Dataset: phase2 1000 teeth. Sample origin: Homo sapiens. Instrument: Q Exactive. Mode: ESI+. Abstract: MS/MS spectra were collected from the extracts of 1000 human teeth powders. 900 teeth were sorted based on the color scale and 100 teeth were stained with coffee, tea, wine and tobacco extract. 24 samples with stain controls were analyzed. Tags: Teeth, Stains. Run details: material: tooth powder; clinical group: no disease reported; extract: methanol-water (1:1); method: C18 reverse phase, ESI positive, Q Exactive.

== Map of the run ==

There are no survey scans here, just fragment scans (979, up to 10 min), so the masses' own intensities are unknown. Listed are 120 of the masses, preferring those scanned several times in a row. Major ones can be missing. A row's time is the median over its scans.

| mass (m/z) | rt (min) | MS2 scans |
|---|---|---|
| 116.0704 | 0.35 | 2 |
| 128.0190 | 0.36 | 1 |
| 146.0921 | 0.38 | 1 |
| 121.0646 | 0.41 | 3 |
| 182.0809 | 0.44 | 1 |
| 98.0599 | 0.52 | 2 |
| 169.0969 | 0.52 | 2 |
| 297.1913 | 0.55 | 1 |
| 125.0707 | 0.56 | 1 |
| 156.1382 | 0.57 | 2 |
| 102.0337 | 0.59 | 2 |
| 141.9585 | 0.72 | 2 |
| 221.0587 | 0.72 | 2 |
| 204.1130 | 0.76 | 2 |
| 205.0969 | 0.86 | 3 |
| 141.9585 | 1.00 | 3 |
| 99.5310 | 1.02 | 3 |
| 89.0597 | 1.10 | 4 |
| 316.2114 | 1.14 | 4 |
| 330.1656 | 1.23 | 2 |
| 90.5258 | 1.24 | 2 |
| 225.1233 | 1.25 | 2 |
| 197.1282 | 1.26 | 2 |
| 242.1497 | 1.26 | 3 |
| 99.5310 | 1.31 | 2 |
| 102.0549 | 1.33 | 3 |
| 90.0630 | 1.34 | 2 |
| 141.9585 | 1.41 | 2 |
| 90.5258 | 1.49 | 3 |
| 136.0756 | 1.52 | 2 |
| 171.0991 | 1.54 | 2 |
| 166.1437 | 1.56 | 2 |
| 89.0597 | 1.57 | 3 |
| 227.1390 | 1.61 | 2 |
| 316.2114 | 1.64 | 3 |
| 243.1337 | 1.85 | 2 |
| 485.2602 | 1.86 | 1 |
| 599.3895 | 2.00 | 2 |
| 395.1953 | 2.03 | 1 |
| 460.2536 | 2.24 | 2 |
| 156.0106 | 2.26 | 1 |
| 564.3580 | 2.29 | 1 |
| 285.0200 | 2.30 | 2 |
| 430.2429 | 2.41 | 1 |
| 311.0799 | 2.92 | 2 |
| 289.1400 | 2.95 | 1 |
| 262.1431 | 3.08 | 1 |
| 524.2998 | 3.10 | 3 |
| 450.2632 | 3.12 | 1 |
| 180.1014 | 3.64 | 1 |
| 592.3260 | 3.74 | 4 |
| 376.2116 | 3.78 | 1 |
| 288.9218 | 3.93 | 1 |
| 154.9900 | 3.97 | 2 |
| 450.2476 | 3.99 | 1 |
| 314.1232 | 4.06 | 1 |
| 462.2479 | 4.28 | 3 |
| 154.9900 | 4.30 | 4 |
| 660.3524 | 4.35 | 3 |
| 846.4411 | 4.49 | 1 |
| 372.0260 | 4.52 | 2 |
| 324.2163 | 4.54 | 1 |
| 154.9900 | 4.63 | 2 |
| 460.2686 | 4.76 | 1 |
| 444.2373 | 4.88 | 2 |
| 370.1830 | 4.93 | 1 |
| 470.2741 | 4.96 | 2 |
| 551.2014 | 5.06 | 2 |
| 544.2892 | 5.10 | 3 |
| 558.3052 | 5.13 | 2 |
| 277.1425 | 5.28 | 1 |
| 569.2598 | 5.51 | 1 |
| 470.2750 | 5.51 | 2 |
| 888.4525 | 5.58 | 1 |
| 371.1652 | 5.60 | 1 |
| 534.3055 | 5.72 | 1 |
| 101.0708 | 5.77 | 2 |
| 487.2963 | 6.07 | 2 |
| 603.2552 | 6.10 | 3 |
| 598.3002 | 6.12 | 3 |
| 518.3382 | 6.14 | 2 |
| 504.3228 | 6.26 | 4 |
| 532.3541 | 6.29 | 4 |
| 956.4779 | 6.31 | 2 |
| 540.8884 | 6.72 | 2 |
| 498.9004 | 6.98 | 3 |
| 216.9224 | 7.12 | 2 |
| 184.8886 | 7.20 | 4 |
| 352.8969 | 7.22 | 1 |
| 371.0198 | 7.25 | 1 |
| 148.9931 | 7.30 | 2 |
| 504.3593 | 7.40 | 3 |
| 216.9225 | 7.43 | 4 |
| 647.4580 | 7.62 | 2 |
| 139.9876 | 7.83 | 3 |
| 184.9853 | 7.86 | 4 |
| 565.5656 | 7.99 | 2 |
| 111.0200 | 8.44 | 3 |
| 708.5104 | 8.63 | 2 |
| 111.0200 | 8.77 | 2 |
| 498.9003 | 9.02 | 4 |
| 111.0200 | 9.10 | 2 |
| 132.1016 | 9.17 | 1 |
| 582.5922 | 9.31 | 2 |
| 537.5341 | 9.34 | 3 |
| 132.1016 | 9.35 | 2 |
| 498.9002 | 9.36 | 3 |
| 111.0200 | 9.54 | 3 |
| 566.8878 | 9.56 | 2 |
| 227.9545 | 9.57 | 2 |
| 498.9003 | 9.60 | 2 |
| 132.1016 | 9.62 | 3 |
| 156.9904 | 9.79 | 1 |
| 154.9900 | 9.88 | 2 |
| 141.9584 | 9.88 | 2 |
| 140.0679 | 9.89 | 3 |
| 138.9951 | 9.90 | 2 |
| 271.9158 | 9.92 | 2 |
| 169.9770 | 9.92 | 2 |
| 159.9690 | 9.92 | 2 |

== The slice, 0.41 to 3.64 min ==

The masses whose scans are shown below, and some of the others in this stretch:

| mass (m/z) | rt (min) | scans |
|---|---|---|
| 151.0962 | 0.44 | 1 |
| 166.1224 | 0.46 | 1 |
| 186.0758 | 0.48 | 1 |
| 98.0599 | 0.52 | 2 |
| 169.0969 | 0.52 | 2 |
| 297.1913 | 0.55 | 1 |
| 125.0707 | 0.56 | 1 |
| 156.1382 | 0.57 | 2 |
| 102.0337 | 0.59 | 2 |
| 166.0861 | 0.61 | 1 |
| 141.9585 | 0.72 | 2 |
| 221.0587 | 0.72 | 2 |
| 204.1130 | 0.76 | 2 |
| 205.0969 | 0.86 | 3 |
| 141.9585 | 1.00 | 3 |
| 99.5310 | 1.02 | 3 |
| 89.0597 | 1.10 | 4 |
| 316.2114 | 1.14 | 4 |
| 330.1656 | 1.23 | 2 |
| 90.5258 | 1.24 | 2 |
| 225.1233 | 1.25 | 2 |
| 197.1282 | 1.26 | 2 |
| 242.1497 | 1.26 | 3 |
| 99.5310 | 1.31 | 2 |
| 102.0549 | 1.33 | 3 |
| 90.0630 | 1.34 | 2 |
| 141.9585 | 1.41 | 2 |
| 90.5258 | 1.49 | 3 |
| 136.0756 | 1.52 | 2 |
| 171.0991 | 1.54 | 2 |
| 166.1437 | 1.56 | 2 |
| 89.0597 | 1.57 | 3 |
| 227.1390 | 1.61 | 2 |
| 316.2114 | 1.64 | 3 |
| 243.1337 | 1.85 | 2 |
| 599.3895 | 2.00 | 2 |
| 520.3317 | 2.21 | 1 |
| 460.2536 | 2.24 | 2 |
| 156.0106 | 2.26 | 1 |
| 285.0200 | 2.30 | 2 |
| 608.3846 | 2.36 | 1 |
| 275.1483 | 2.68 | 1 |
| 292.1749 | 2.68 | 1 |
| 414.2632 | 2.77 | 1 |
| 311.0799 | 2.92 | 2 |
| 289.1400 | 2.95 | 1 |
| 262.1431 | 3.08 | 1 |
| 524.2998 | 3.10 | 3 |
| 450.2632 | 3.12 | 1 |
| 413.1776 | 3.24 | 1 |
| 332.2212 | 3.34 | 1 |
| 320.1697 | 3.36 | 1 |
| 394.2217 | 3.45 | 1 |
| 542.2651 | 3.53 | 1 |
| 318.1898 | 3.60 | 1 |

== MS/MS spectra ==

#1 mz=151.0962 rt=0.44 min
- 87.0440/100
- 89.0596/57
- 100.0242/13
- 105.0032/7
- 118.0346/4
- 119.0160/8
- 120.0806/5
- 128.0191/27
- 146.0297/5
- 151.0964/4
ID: Ion formula C6H15O4+; adduct and structure open. Class: Organooxygen compounds.
Peak assignments: 151.0964: C6H15O4+ (precursor) | 89.0596: C4H9O2+ | 87.0440: C4H7O2+

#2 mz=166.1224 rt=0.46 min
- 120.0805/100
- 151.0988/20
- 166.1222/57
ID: Ion formula C10H16NO+; adduct and structure open.
Peak assignments: 166.1222: C10H16NO+ (precursor) | 151.0988: C9H13NO+• | 120.0805: C8H10N+

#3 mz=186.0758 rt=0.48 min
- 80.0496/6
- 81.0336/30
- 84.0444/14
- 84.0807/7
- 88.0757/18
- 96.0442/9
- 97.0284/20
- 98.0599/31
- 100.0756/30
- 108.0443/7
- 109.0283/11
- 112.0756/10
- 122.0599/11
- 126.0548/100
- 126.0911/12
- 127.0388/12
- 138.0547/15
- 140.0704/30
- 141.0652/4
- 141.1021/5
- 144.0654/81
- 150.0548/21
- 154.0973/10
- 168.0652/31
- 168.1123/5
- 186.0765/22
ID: Ion formula C8H12NO4+; adduct and structure open.
Peak assignments: 186.0765: C8H12NO4+ (precursor) | 168.0652: C8H10NO3+ | 150.0548: C8H8NO2+ | 144.0654: C6H10NO3+ | 140.0704: C7H10NO2+ | 138.0547: C7H8NO2+ | 127.0388: C6H7O3+ | 126.0548: C6H8NO2+ | 122.0599: C7H8NO+ | 112.0756: C6H10NO+ | 109.0283: C6H5O2+ | 108.0443: C6H6NO+ | 100.0756: C5H10NO+ | 98.0599: C5H8NO+ | 97.0284: C5H5O2+ | 96.0442: C5H6NO+ | 88.0757: C4H10NO+ | 84.0807: C5H10N+ | 84.0444: C4H6NO+ | 81.0336: C5H5O+ | 80.0496: C5H6N+

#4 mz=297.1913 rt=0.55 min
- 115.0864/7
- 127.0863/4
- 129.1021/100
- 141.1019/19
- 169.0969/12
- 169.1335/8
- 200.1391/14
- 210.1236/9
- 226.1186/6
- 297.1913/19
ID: Best ion formula, uncertain: C14H25N4O3+. Class: Carboxylic acids and derivatives.
Chance of each structure for C14H24N4O3 [M+H]+: CC1NC(=O)C(CCCCN)NC(=O)C2CCCN2C1=O: 9% | CC1NC(=O)C2CCCN2C(=O)C(CCCN)N(C)C1=O (in silico): 5% | CC1NC(=O)C2CCCN2C(=O)C(CCCCN)NC1=O (in silico): 4% | other: 82%
Peak assignments: 297.1913: C14H25N4O3+ (precursor) | 226.1186: C10H16N3O3+ | 210.1236: C10H16N3O2+ | 200.1391: C9H18N3O2+ | 169.1335: C9H17N2O+ | 169.0969: C8H13N2O2+ | 141.1019: C7H13N2O+ | 129.1021: C6H13N2O+ | 127.0863: C6H11N2O+ | 115.0864: C5H11N2O+

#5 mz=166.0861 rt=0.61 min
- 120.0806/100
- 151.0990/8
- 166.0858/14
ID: [M+H]+, C9H11NO2, NC(Cc1ccccc1)C(=O)O, Phenylalanine [level 2]. Class: Organic acids and derivatives > Carboxylic acids and derivatives.
Peak assignments: 166.0858: C9H12NO2+ (precursor) | 120.0806: C8H10N+

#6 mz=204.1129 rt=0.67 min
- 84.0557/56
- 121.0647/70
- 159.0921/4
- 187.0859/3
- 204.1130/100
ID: Likely formula C11H13N3O ([M+H]+, ion C11H14N3O+).
Peak assignments: 204.1130: C11H14N3O+ (precursor) | 187.0859: C11H11N2O+ | 159.0921: C10H11N2+ | 121.0647: C8H9O+ | 84.0557: C3H6N3+

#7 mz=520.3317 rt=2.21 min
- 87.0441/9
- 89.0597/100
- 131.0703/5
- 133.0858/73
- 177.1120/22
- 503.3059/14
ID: [M+NH4]+, C22H46O12, C(COCCO)OCCOCCOCCOCCOCCOCCOCCOCCOCCO, undecaethylene glycol [level 2]. Belongs to Organic oxygen compounds / Organooxygen compounds.
Peak assignments: 503.3059: C22H47O12+ | 177.1120: C8H17O4+ | 133.0858: C6H13O3+ | 131.0703: C6H11O3+ | 89.0597: C4H9O2+ | 87.0441: C4H7O2+

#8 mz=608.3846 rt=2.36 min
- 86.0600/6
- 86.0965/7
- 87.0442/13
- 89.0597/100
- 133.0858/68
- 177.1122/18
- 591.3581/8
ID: Ion formula C26H58NO14+; adduct and structure open. Class: Organooxygen compounds.
Peak assignments: 591.3581: C26H55O14+ | 177.1122: C8H17O4+ | 133.0858: C6H13O3+ | 89.0597: C4H9O2+ | 87.0442: C4H7O2+

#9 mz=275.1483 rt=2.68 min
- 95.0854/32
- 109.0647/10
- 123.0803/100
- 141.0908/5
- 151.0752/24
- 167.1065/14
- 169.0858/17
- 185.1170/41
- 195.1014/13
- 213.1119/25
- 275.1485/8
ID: Ion formula C13H23O6+; adduct and structure open.
Peak assignments: 275.1485: C13H23O6+ (precursor) | 213.1119: C11H17O4+ | 195.1014: C11H15O3+ | 185.1170: C10H17O3+ | 169.0858: C9H13O3+ | 167.1065: C10H15O2+ | 151.0752: C9H11O2+ | 141.0908: C8H13O2+ | 123.0803: C8H11O+ | 109.0647: C7H9O+ | 95.0854: C7H11+

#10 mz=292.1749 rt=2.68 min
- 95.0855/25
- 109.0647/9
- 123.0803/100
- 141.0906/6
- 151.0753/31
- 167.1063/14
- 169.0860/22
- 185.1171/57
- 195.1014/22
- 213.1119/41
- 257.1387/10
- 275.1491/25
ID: Ion formula C13H26NO6+; adduct and structure open.
Peak assignments: 275.1491: C13H23O6+ | 257.1387: C13H21O5+ | 213.1119: C11H17O4+ | 195.1014: C11H15O3+ | 185.1171: C10H17O3+ | 167.1063: C10H15O2+ | 151.0753: C9H11O2+ | 141.0906: C8H13O2+ | 123.0803: C8H11O+ | 109.0647: C7H9O+ | 95.0855: C7H11+

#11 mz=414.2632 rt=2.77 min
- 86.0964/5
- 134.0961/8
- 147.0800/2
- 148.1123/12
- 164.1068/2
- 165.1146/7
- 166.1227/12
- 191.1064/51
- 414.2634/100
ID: Ion formula C25H36NO4+; adduct and structure open. Class: Benzene and substituted derivatives.
Peak assignments: 414.2634: C25H36NO4+ (precursor) | 191.1064: C12H15O2+ | 166.1227: C10H16NO+ | 165.1146: C10H15NO+• | 164.1068: C10H14NO+ | 148.1123: C10H14N+ | 147.0800: C10H11O+ | 134.0961: C9H12N+ | 86.0964: C5H12N+

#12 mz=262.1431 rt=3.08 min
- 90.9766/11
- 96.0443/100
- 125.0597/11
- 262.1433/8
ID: Best ion formula, uncertain: C15H20NO3+.
Peak assignments: 262.1433: C15H20NO3+ (precursor) | 125.0597: C7H9O2+ | 96.0443: C5H6NO+

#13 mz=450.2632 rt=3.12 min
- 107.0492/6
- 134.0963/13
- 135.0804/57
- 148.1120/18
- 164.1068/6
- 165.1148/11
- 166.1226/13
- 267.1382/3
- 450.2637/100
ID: Ion formula C28H36NO4+; adduct and structure open. Class: Benzene and substituted derivatives.
Peak assignments: 450.2637: C28H36NO4+ (precursor) | 267.1382: C18H19O2+ | 166.1226: C10H16NO+ | 165.1148: C10H15NO+• | 164.1068: C10H14NO+ | 148.1120: C10H14N+ | 135.0804: C9H11O+ | 134.0963: C9H12N+ | 107.0492: C7H7O+

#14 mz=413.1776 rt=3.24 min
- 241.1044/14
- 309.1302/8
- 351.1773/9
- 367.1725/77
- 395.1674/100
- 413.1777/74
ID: Likely formula C18H30O9 ([M+Na]+, ion C18H30NaO9+).
Peak assignments: 413.1777: C18H30NaO9+ (precursor) | 395.1674: C18H28NaO8+ | 367.1725: C17H28NaO7+ | 351.1773: C17H28NaO6+ | 309.1302: C14H22NaO6+ | 241.1044: C10H18NaO5+

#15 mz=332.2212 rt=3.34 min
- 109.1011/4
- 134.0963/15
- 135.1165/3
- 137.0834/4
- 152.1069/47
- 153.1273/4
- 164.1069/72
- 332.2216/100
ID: Ion formula C20H30NO3+; adduct and structure open.
Peak assignments: 332.2216: C20H30NO3+ (precursor) | 164.1069: C10H14NO+ | 153.1273: C10H17O+ | 152.1069: C9H14NO+ | 135.1165: C10H15+ | 134.0963: C9H12N+ | 109.1011: C8H13+

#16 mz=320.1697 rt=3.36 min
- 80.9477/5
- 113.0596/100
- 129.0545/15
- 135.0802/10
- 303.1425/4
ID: Ion formula C14H26NO7+; adduct and structure open.
Peak assignments: 303.1425: C14H23O7+ | 135.0802: C9H11O+ | 129.0545: C6H9O3+ | 113.0596: C6H9O2+

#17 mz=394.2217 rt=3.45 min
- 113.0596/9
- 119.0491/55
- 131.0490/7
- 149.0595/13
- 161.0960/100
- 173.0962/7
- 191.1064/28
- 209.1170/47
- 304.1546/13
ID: Ion formula C21H32NO6+; adduct and structure open. Class: Benzene and substituted derivatives.
Peak assignments: 304.1546: C17H22NO4+ | 209.1170: C12H17O3+ | 191.1064: C12H15O2+ | 173.0962: C12H13O+ | 161.0960: C11H13O+ | 149.0595: C9H9O2+ | 131.0490: C9H7O+ | 119.0491: C8H7O+ | 113.0596: C6H9O2+

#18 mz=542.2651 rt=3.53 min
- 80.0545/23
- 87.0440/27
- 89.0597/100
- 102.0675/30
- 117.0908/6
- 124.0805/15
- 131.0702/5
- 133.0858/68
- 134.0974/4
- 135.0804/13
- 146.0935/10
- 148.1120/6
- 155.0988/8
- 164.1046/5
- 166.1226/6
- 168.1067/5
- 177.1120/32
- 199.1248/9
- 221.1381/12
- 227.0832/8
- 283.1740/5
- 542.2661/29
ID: Fragments with one fitting formula: 166.1226 C10H16NO+, 148.1120 C10H14N+, 135.0804 C9H11O+, 133.0858 C6H13O3+, 131.0702 C6H11O3+, 117.0908 C6H13O2+, 89.0597 C4H9O2+, 87.0440 C4H7O2+. Possible markers: 133.0858 (polyethylene glycol unit), 89.0597 (polyethylene glycol unit).

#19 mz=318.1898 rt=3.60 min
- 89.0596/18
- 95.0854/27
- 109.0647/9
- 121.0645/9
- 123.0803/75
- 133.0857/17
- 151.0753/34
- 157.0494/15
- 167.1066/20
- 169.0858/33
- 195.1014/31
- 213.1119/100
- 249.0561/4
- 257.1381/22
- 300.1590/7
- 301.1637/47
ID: Likely formula C15H24O6 ([M+NH4]+, ion C15H28NO6+).
Peak assignments: 301.1637: C15H25O6+ | 257.1381: C13H21O5+ | 213.1119: C11H17O4+ | 169.0858: C9H13O3+ | 167.1066: C10H15O2+ | 157.0494: C7H9O4+ | 151.0753: C9H11O2+ | 133.0857: C6H13O3+ | 123.0803: C8H11O+ | 121.0645: C8H9O+ | 109.0647: C7H9O+ | 95.0854: C7H11+ | 89.0596: C4H9O2+

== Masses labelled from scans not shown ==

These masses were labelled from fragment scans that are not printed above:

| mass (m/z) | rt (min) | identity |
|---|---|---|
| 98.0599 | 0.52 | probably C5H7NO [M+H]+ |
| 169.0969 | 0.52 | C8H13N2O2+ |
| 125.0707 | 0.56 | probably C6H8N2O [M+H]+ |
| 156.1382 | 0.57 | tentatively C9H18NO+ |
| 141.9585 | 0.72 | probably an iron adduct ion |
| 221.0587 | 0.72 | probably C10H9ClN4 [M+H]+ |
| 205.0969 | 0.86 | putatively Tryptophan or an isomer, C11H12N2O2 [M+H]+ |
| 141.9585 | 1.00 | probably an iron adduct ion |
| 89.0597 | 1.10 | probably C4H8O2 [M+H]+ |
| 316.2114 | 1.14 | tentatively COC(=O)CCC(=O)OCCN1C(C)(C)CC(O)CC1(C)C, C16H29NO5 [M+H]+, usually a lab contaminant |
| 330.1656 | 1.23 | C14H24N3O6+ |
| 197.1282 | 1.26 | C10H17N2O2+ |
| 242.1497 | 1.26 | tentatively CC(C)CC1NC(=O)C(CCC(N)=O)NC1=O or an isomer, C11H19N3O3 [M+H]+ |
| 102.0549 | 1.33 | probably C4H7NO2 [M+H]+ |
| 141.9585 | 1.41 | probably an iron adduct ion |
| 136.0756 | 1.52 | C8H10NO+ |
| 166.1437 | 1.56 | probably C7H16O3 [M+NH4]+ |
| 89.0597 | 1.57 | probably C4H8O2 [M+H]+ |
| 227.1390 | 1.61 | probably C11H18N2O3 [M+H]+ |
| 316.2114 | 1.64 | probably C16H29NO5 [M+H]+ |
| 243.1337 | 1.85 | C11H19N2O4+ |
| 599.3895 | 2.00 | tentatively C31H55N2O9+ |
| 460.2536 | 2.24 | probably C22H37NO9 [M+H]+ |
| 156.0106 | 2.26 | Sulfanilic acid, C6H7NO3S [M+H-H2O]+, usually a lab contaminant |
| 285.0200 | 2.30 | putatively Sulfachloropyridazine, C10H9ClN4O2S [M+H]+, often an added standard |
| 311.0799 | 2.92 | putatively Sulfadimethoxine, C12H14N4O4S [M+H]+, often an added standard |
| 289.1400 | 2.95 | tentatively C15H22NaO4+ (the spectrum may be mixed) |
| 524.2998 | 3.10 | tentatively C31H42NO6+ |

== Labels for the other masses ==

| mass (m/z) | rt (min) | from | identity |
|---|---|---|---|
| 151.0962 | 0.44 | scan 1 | C6H15O4+ |
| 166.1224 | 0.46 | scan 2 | C10H16NO+ |
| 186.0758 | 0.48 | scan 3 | C8H12NO4+ |
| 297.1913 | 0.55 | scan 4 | tentatively C14H25N4O3+ |
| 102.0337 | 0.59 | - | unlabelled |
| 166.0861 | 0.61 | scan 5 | putatively Phenylalanine, C9H11NO2 [M+H]+ |
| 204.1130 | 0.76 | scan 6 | probably C11H13N3O [M+H]+ |
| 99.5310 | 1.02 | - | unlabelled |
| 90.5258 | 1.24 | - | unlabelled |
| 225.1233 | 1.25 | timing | probably [M+H-NH3]+ of the molecule that gives 242.1497 (tentatively CC(C)CC1NC(=O)C(CCC(N)=O)NC1=O or an isomer) |
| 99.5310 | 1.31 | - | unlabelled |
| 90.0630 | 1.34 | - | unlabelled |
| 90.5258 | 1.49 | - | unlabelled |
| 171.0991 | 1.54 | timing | probably [M+Na]+ of the molecule that gives 166.1437 (C7H16O3) |
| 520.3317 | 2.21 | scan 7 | putatively undecaethylene glycol, C22H46O12 [M+NH4]+, usually a lab contaminant |
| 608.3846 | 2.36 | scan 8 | C26H58NO14+ |
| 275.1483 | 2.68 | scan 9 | C13H23O6+ |
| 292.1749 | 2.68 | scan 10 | C13H26NO6+ |
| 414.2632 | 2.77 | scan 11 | C25H36NO4+ |
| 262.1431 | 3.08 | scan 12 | tentatively C15H20NO3+ |
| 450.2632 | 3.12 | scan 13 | C28H36NO4+ |
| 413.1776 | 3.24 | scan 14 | probably C18H30O9 [M+Na]+ |
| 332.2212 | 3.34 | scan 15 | C20H30NO3+ |
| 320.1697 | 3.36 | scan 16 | C14H26NO7+ |
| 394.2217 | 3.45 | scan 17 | C21H32NO6+ |
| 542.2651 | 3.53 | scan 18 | unlabelled |
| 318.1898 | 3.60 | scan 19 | probably C15H24O6 [M+NH4]+ |

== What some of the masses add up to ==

- At 1.26 min, 2 masses probably come from one molecule, tentatively CC(C)CC1NC(=O)C(CCC(N)=O)NC1=O or an isomer (C11H19N3O3): 242.1497 [M+H]+ and 225.1233 [M+H-NH3]+.
- At 1.56 min, 2 masses probably come from one molecule, C7H16O3: 166.1437 [M+NH4]+ and 171.0991 [M+Na]+.